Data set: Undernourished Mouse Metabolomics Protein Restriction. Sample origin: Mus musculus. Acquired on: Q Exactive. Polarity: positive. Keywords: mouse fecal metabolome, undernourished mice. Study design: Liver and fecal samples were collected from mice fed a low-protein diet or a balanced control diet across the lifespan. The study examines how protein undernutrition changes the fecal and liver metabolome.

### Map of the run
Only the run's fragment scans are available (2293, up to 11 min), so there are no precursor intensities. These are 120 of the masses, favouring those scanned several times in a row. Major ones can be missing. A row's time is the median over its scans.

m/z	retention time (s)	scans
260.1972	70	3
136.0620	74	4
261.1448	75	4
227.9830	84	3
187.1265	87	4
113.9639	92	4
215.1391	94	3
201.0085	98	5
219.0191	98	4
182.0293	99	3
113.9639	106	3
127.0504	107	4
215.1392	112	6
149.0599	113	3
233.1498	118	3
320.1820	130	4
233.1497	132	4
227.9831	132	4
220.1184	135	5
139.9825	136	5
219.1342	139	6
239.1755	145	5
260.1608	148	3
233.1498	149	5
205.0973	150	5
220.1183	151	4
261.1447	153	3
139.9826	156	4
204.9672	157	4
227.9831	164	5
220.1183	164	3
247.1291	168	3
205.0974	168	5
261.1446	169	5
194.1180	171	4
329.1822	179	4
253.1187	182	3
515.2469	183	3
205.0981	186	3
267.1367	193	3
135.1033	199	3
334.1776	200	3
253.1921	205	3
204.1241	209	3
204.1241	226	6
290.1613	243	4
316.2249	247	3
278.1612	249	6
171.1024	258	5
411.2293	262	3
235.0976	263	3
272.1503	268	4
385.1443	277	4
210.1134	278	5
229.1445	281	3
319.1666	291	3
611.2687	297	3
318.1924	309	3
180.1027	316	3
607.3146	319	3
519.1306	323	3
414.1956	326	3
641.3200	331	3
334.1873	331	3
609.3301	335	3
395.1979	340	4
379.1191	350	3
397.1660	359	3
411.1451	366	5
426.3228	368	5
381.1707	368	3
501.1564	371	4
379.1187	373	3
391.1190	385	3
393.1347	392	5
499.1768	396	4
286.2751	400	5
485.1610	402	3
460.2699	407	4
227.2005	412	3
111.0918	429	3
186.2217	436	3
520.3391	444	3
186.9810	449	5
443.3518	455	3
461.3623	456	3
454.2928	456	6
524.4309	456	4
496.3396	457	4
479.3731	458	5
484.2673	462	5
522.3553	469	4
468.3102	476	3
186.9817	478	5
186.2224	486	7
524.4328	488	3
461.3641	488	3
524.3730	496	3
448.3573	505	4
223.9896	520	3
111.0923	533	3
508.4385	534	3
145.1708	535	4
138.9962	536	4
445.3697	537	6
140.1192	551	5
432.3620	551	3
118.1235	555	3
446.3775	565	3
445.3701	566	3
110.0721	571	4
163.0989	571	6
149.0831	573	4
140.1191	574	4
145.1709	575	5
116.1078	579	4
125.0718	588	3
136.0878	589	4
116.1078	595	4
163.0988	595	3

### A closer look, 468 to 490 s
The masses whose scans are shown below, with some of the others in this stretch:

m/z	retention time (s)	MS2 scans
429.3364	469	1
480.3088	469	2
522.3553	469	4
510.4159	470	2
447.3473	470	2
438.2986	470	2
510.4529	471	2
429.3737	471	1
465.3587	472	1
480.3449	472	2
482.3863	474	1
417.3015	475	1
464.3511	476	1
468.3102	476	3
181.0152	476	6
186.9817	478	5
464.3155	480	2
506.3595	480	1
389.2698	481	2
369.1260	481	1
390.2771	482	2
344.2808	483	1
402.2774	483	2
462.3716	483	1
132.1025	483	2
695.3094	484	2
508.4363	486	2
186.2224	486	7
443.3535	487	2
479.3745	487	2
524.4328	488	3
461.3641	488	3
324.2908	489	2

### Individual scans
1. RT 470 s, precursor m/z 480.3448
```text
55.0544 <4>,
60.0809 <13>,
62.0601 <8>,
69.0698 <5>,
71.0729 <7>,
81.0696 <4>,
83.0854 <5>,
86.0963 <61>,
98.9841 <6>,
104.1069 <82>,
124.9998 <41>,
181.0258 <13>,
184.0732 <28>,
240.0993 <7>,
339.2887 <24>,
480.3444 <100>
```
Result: The ion is C24H51NO6P+. Estimated probability 1.00. Class: Glycerophospholipids.
Fragment ions:
480.3444 C24H51NO6P+ precursor
339.2887 C21H39O3+
240.0993 C8H19NO5P+
184.0732 C5H15NO4P+
181.0258 C5H10O5P+
124.9998 C2H6O4P+
104.1069 C5H14NO+
98.9841 H4O4P+
86.0963 C5H12N+
83.0854 C6H11+
81.0696 C6H9+
69.0698 C5H9+
62.0601 C2H8NO+
60.0809 C3H10N+
55.0544 C4H7+

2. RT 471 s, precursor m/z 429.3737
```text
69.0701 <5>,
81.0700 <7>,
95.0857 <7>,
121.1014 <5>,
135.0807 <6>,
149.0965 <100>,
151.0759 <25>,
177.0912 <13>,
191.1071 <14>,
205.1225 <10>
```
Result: The ion is C29H49O2+. Estimated probability 0.99. Class: Prenol lipids.
Ranked candidates for C29H48O2 [M+H]+:
CC(=CCCC1(C)CCc2c(C)c(O)c(C)c(C)c2O1)CCCC(C)CCCC(C)C 0.32
CCC(C)=CCCC(C)CCCC(C)CCCC1(C)CCc2cc(O)c(C)c(C)c2O1 0.04
Cc1c(C)c2c(c(C)c1O)CCC(C)(CCCC(C)CCCC(C)CCC1CC1C)O2 0.03
something else 0.61
Fragment ions:
205.1225 C13H17O2+
191.1071 C12H15O2+
177.0912 C11H13O2+
151.0759 C9H11O2+
149.0965 C10H13O+
135.0807 C9H11O+
121.1014 C9H13+
95.0857 C7H11+
81.0700 C6H9+
69.0701 C5H9+

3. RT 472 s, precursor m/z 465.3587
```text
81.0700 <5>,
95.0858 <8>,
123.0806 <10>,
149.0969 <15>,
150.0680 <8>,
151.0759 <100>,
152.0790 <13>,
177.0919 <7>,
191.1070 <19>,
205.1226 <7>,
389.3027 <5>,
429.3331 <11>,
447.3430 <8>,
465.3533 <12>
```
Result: The ion is C28H49O5+. This ion alone may not settle the call. Estimated probability 0.97.
Fragment ions:
465.3533 C28H49O5+ precursor
389.3027 C25H41O3+ loss of C3H8O2
205.1226 C13H17O2+
191.1070 C12H15O2+
177.0919 C11H13O2+
151.0759 C9H11O2+
149.0969 C10H13O+
123.0806 C8H11O+
95.0858 C7H11+
81.0700 C6H9+

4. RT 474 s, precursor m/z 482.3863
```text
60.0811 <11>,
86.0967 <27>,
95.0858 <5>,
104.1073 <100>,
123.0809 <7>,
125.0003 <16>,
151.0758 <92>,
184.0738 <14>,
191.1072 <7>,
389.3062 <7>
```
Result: Ion formula probably C28H52NO5+. This scan alone may not settle the call. Estimated probability 0.90.
Fragment ions:
389.3062 C25H41O3+
191.1072 C12H15O2+
151.0758 C9H11O2+
123.0809 C8H11O+
95.0858 C7H11+

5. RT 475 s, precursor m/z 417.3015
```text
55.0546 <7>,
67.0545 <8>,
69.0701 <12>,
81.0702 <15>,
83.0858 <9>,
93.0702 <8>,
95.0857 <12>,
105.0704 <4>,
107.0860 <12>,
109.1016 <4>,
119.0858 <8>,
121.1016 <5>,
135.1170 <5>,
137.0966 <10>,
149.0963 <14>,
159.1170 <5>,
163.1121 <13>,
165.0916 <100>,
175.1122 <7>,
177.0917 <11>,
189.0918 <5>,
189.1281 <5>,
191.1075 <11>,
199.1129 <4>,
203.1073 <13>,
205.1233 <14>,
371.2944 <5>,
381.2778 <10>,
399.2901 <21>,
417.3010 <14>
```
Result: The ion is C26H41O4+. Estimated probability 1.00. Class: Prenol lipids.
Fragment ions:
417.3010 C26H41O4+ precursor
399.2901 C26H39O3+ loss of H2O
381.2778 C26H37O2+ loss of 2 H2O
371.2944 C25H39O2+ loss of CH2O2
205.1233 C13H17O2+
203.1073 C13H15O2+
199.1129 C14H15O+
191.1075 C12H15O2+
189.1281 C13H17O+
189.0918 C12H13O2+
177.0917 C11H13O2+
175.1122 C12H15O+
165.0916 C10H13O2+
163.1121 C11H15O+
159.1170 C12H15+
149.0963 C10H13O+
137.0966 C9H13O+
135.1170 C10H15+
121.1016 C9H13+
119.0858 C9H11+
109.1016 C8H13+
107.0860 C8H11+
105.0704 C8H9+
95.0857 C7H11+
93.0702 C7H9+
83.0858 C6H11+
81.0702 C6H9+
69.0701 C5H9+
67.0545 C5H7+
55.0546 C4H7+

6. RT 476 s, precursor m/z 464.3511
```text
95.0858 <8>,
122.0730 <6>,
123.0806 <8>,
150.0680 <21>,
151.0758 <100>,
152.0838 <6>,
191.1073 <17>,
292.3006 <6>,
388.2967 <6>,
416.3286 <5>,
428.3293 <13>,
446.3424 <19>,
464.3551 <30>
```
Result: Ion formula probably C24H51NO5P+. This ion alone may not settle the call. Estimated probability 0.88.
Fragment ions:
464.3551 C24H51NO5P+ precursor
446.3424 C24H49NO4P+ loss of H2O
428.3293 C24H47NO3P+ loss of 2 H2O
416.3286 C23H47NO3P+ loss of CH4O2
388.2967 C21H43NO3P+ loss of C3H8O2
292.3006 C20H38N+
191.1073 C12H15O2+
151.0758 C9H11O2+
123.0806 C8H11O+
95.0858 C7H11+

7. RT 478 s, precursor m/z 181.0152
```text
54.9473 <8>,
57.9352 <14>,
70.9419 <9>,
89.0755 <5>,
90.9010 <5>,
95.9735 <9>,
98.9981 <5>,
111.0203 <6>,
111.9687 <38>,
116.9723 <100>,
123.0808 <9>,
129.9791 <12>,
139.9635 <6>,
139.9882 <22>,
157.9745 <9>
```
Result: Reads as inorganic or metal-containing ion. Estimated probability 0.80.

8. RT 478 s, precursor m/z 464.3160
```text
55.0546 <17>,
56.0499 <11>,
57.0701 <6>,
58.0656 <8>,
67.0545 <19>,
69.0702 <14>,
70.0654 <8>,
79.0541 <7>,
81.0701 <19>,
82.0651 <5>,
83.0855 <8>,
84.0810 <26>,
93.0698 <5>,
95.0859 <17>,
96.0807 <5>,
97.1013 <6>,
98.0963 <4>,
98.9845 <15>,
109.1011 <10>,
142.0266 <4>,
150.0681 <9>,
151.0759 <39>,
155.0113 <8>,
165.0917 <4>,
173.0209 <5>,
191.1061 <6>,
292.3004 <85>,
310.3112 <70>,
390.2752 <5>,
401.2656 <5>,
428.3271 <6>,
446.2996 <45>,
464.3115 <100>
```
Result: [M+H]+ of LPE O-18:2, C23H46NO6P. Estimated probability 0.93.
Fragment ions:
464.3115 C23H47NO6P+ precursor
390.2752 C20H41NO4P+ loss of C3H6O2
310.3112 C20H40NO+
292.3004 C20H38N+
191.1061 C12H15O2+
173.0209 C3H10O6P+
165.0917 C10H13O2+
155.0113 C3H8O5P+
151.0759 C9H11O2+
142.0266 C2H9NO4P+
109.1011 C8H13+
98.9845 H4O4P+
98.0963 C6H12N+
97.1013 C7H13+
96.0807 C6H10N+
95.0859 C7H11+
93.0698 C7H9+
84.0810 C5H10N+
83.0855 C6H11+
82.0651 C5H8N+
81.0701 C6H9+
79.0541 C6H7+
70.0654 C4H8N+
69.0702 C5H9+
67.0545 C5H7+
58.0656 C3H8N+
57.0701 C4H9+
56.0499 C3H6N+
55.0546 C4H7+

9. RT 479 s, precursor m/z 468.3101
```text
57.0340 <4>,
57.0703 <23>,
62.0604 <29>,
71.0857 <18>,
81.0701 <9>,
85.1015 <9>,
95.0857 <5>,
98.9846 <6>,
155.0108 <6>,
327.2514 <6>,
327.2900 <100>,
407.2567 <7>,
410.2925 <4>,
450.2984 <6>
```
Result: Fragments are those of a lysophosphatidylethanolamine. Mass fits LPE 17:0, C22H46NO7P, as [M+H]+. Branching and the place of the chain on the backbone are not determined.
Fragment ions:
450.2984 C22H45NO6P+ loss of H2O
407.2567 C20H40O6P+ loss of C2H7NO
327.2900 C20H39O3+
327.2514 C19H35O4+
155.0108 C3H8O5P+
98.9846 H4O4P+
95.0857 C7H11+
85.1015 C6H13+
81.0701 C6H9+
71.0857 C5H11+
62.0604 C2H8NO+
57.0703 C4H9+
57.0340 C3H5O+

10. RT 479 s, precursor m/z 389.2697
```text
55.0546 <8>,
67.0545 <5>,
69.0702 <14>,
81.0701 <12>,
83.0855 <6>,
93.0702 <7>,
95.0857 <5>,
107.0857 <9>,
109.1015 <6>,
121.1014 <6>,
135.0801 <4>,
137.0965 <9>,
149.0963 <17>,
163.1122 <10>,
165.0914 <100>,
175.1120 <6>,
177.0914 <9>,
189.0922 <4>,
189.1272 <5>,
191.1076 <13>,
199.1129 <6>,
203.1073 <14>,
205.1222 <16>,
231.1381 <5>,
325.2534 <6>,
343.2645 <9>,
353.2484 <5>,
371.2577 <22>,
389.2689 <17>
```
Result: The ion is C24H37O4+. This scan alone may not settle the call. Estimated probability 0.97.
Fragment ions:
389.2689 C24H37O4+ precursor
371.2577 C24H35O3+ loss of H2O
353.2484 C24H33O2+ loss of 2 H2O
343.2645 C23H35O2+ loss of CH2O2
325.2534 C23H33O+ loss of CH2O2 + H2O
231.1381 C15H19O2+
205.1222 C13H17O2+
203.1073 C13H15O2+
199.1129 C14H15O+
191.1076 C12H15O2+
189.1272 C13H17O+
189.0922 C12H13O2+
177.0914 C11H13O2+
175.1120 C12H15O+
165.0914 C10H13O2+
163.1122 C11H15O+
149.0963 C10H13O+
137.0965 C9H13O+
135.0801 C9H11O+
121.1014 C9H13+
109.1015 C8H13+
107.0857 C8H11+
95.0857 C7H11+
93.0702 C7H9+
83.0855 C6H11+
81.0701 C6H9+
69.0702 C5H9+
67.0545 C5H7+
55.0546 C4H7+

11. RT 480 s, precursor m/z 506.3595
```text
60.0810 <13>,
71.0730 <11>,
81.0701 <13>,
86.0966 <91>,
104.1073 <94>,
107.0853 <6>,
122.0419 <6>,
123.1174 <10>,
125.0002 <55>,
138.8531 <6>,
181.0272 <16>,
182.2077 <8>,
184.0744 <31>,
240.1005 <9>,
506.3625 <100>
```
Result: Ion C26H53NO6P+, likely [M+H]+ of C26H52NO6P; structure open. Estimated probability 0.93. Class: Glycerophospholipids.
Fragment ions:
506.3625 C26H53NO6P+ precursor
181.0272 C5H10O5P+
125.0002 C2H6O4P+
123.1174 C9H15+
107.0853 C8H11+
104.1073 C5H14NO+
86.0966 C5H12N+
81.0701 C6H9+
60.0810 C3H10N+

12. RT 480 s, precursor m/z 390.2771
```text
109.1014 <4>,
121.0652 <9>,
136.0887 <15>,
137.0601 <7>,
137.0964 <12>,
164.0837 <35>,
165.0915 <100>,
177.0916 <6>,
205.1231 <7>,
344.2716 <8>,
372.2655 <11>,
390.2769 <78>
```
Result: Tentative formulas, best first: C22H36N3O3+ 0.86. Top candidate: [M+H]+ of C22H35N3O3. If C22H36N3O3+: assigned product ions: 372.2655 C22H34N3O2+, 344.2716 C21H34N3O+, 205.1231 C13H17O2+, 177.0916 C11H13O2+, 165.0915 C10H13O2+, 137.0964 C9H13O+, 137.0601 C8H9O2+, 121.0652 C8H9O+, 109.1014 C8H13+. Mass differences fit H2O to 372.2655.

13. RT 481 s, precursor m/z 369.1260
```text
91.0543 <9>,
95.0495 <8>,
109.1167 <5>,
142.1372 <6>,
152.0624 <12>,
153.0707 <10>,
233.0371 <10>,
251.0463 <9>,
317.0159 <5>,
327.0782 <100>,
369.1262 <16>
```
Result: Tentatively diphenyl (4-propan-2-ylphenyl) phosphate, CC(C)c1ccc(OP(=O)(Oc2ccccc2)Oc2ccccc2)cc1 or a related isomer (C21H21O4P, [M+H]+). Estimated probability 0.51. Class: Organic phosphoric acids and derivatives.
Fragment ions:
369.1262 C21H22O4P+ precursor
327.0782 C18H16O4P+ loss of C3H6
251.0463 C12H12O4P+
153.0707 C12H9+
95.0495 C6H7O+
91.0543 C7H7+

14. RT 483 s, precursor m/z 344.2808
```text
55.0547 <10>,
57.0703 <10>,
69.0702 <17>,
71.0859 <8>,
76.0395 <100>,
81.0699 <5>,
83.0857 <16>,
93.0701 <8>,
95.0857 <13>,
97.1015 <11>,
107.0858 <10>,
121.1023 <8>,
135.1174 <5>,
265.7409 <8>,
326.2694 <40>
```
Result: The ion is C19H38NO4+. Estimated probability 1.00. Class: Carboxylic acids and derivatives.
Fragment ions:
326.2694 C19H36NO3+ loss of H2O
135.1174 C10H15+
121.1023 C9H13+
107.0858 C8H11+
97.1015 C7H13+
95.0857 C7H11+
93.0701 C7H9+
83.0857 C6H11+
81.0699 C6H9+
76.0395 C2H6NO2+
71.0859 C5H11+
69.0702 C5H9+
57.0703 C4H9+
55.0547 C4H7+

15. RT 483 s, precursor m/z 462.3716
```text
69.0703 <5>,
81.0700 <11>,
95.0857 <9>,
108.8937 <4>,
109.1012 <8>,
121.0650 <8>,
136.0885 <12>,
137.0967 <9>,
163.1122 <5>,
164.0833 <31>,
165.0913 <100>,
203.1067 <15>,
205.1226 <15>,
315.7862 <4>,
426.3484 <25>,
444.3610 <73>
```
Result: Tentative formulas, best first: C25H53NO4P+ 0.53; C27H48N3O3+ 0.42. Top candidate: [M+H]+ of C25H52NO4P. If C25H53NO4P+: assigned ions: 444.3610 C25H51NO3P+, 163.1122 C11H15O+, 137.0967 C9H13O+, 121.0650 C8H9O+, 109.1012 C8H13+, 95.0857 C7H11+, 81.0700 C6H9+, 69.0703 C5H9+. Mass differences fit H2O to 444.3610, 2 H2O to 426.3484.

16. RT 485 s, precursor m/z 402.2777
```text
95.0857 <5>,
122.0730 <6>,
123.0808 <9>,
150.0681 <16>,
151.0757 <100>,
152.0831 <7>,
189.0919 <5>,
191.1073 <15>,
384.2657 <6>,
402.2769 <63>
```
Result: Tentative formulas, best first: C21H41NO4P+ 0.42; C23H36N3O3+ 0.25.

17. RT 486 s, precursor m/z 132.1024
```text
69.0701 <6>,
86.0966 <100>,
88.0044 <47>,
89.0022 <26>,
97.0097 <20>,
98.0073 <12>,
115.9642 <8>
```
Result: Ion C6H14NO2+, likely [M+H]+ of C6H13NO2; structure open. Some main peaks are unassigned, so the spectrum may be mixed.

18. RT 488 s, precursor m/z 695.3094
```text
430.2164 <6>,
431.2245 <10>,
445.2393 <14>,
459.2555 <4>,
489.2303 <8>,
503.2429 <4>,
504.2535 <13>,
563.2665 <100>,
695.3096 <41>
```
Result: Ion formula probably C39H43N4O8+. Estimated probability 0.65.
Ranked candidates for C39H42N4O8 [M+H]+:
C=Cc1c(C)c2cc3[nH]c(cc4nc(cc5nc(cc1[nH]2)C(C)=C5CCC(=O)OC1OC(CO)C(O)C1O)C(CCC(=O)O)=C4C)c(C)c3C=C 0.25
C=CC1=C(C)C2=CC3=NC(=CC4=NC(=CC5=NC(=CC1=N2)C(C)=C5CC)C(C)=C4CCC(=O)O)C(CCC(=O)OC1OCC(O)C(O)C1O)=C3C (in silico) 0.04
something else 0.71
Fragment ions:
695.3096 C39H43N4O8+ precursor
563.2665 C34H35N4O4+

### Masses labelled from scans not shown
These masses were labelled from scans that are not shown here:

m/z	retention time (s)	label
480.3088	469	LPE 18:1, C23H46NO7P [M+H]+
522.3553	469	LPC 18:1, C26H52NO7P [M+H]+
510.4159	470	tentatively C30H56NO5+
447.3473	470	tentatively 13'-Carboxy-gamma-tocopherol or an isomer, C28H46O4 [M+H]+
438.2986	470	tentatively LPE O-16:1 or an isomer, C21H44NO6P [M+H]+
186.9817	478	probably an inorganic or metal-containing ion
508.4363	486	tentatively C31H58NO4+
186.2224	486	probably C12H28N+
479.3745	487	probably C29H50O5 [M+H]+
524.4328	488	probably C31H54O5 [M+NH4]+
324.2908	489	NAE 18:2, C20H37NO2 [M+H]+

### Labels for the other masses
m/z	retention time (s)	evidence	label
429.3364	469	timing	probably [M+H-H2O]+ of the molecule that gives 447.3473 (tentatively 13'-Carboxy-gamma-tocopherol or an isomer)
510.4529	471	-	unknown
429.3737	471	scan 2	C29H49O2+
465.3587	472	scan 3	probably C28H49O5+
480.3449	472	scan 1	C24H51NO6P+
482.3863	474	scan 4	tentatively C28H52NO5+
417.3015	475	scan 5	C26H41O4+
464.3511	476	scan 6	tentatively C24H51NO5P+
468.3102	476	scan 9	LPE 17:0, C22H46NO7P [M+H]+
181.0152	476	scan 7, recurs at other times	probably an inorganic or metal-containing ion (perhaps background, or a peak's tail)
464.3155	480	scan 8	LPE O-18:2, C23H46NO6P [M+H]+
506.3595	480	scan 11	probably C26H52NO6P [M+H]+
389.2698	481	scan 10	probably C24H37O4+
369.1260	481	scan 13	tentatively diphenyl (4-propan-2-ylphenyl) phosphate or an isomer, C21H21O4P [M+H]+, usually a lab contaminant
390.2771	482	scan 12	unknown
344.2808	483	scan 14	C19H38NO4+
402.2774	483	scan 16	unknown
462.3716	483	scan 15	unknown
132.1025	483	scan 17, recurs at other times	probably C6H13NO2 [M+H]+ (the spectrum may be mixed) (perhaps background, or a peak's tail)
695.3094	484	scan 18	tentatively C39H43N4O8+
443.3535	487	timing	probably [M+H-2H2O]+ of the molecule that gives 479.3745 (C29H50O5)
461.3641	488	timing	probably [M+H-H2O]+ of the molecule that gives 479.3745 (C29H50O5)

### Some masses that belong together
- At 470 s, 2 masses probably come from one molecule, tentatively 13'-Carboxy-gamma-tocopherol or an isomer (C28H46O4): 447.3473 [M+H]+ and 429.3364 [M+H-H2O]+.
- At 487 s, 3 masses probably come from one molecule, C29H50O5: 479.3745 [M+H]+, 461.3641 [M+H-H2O]+ and 443.3535 [M+H-2H2O]+.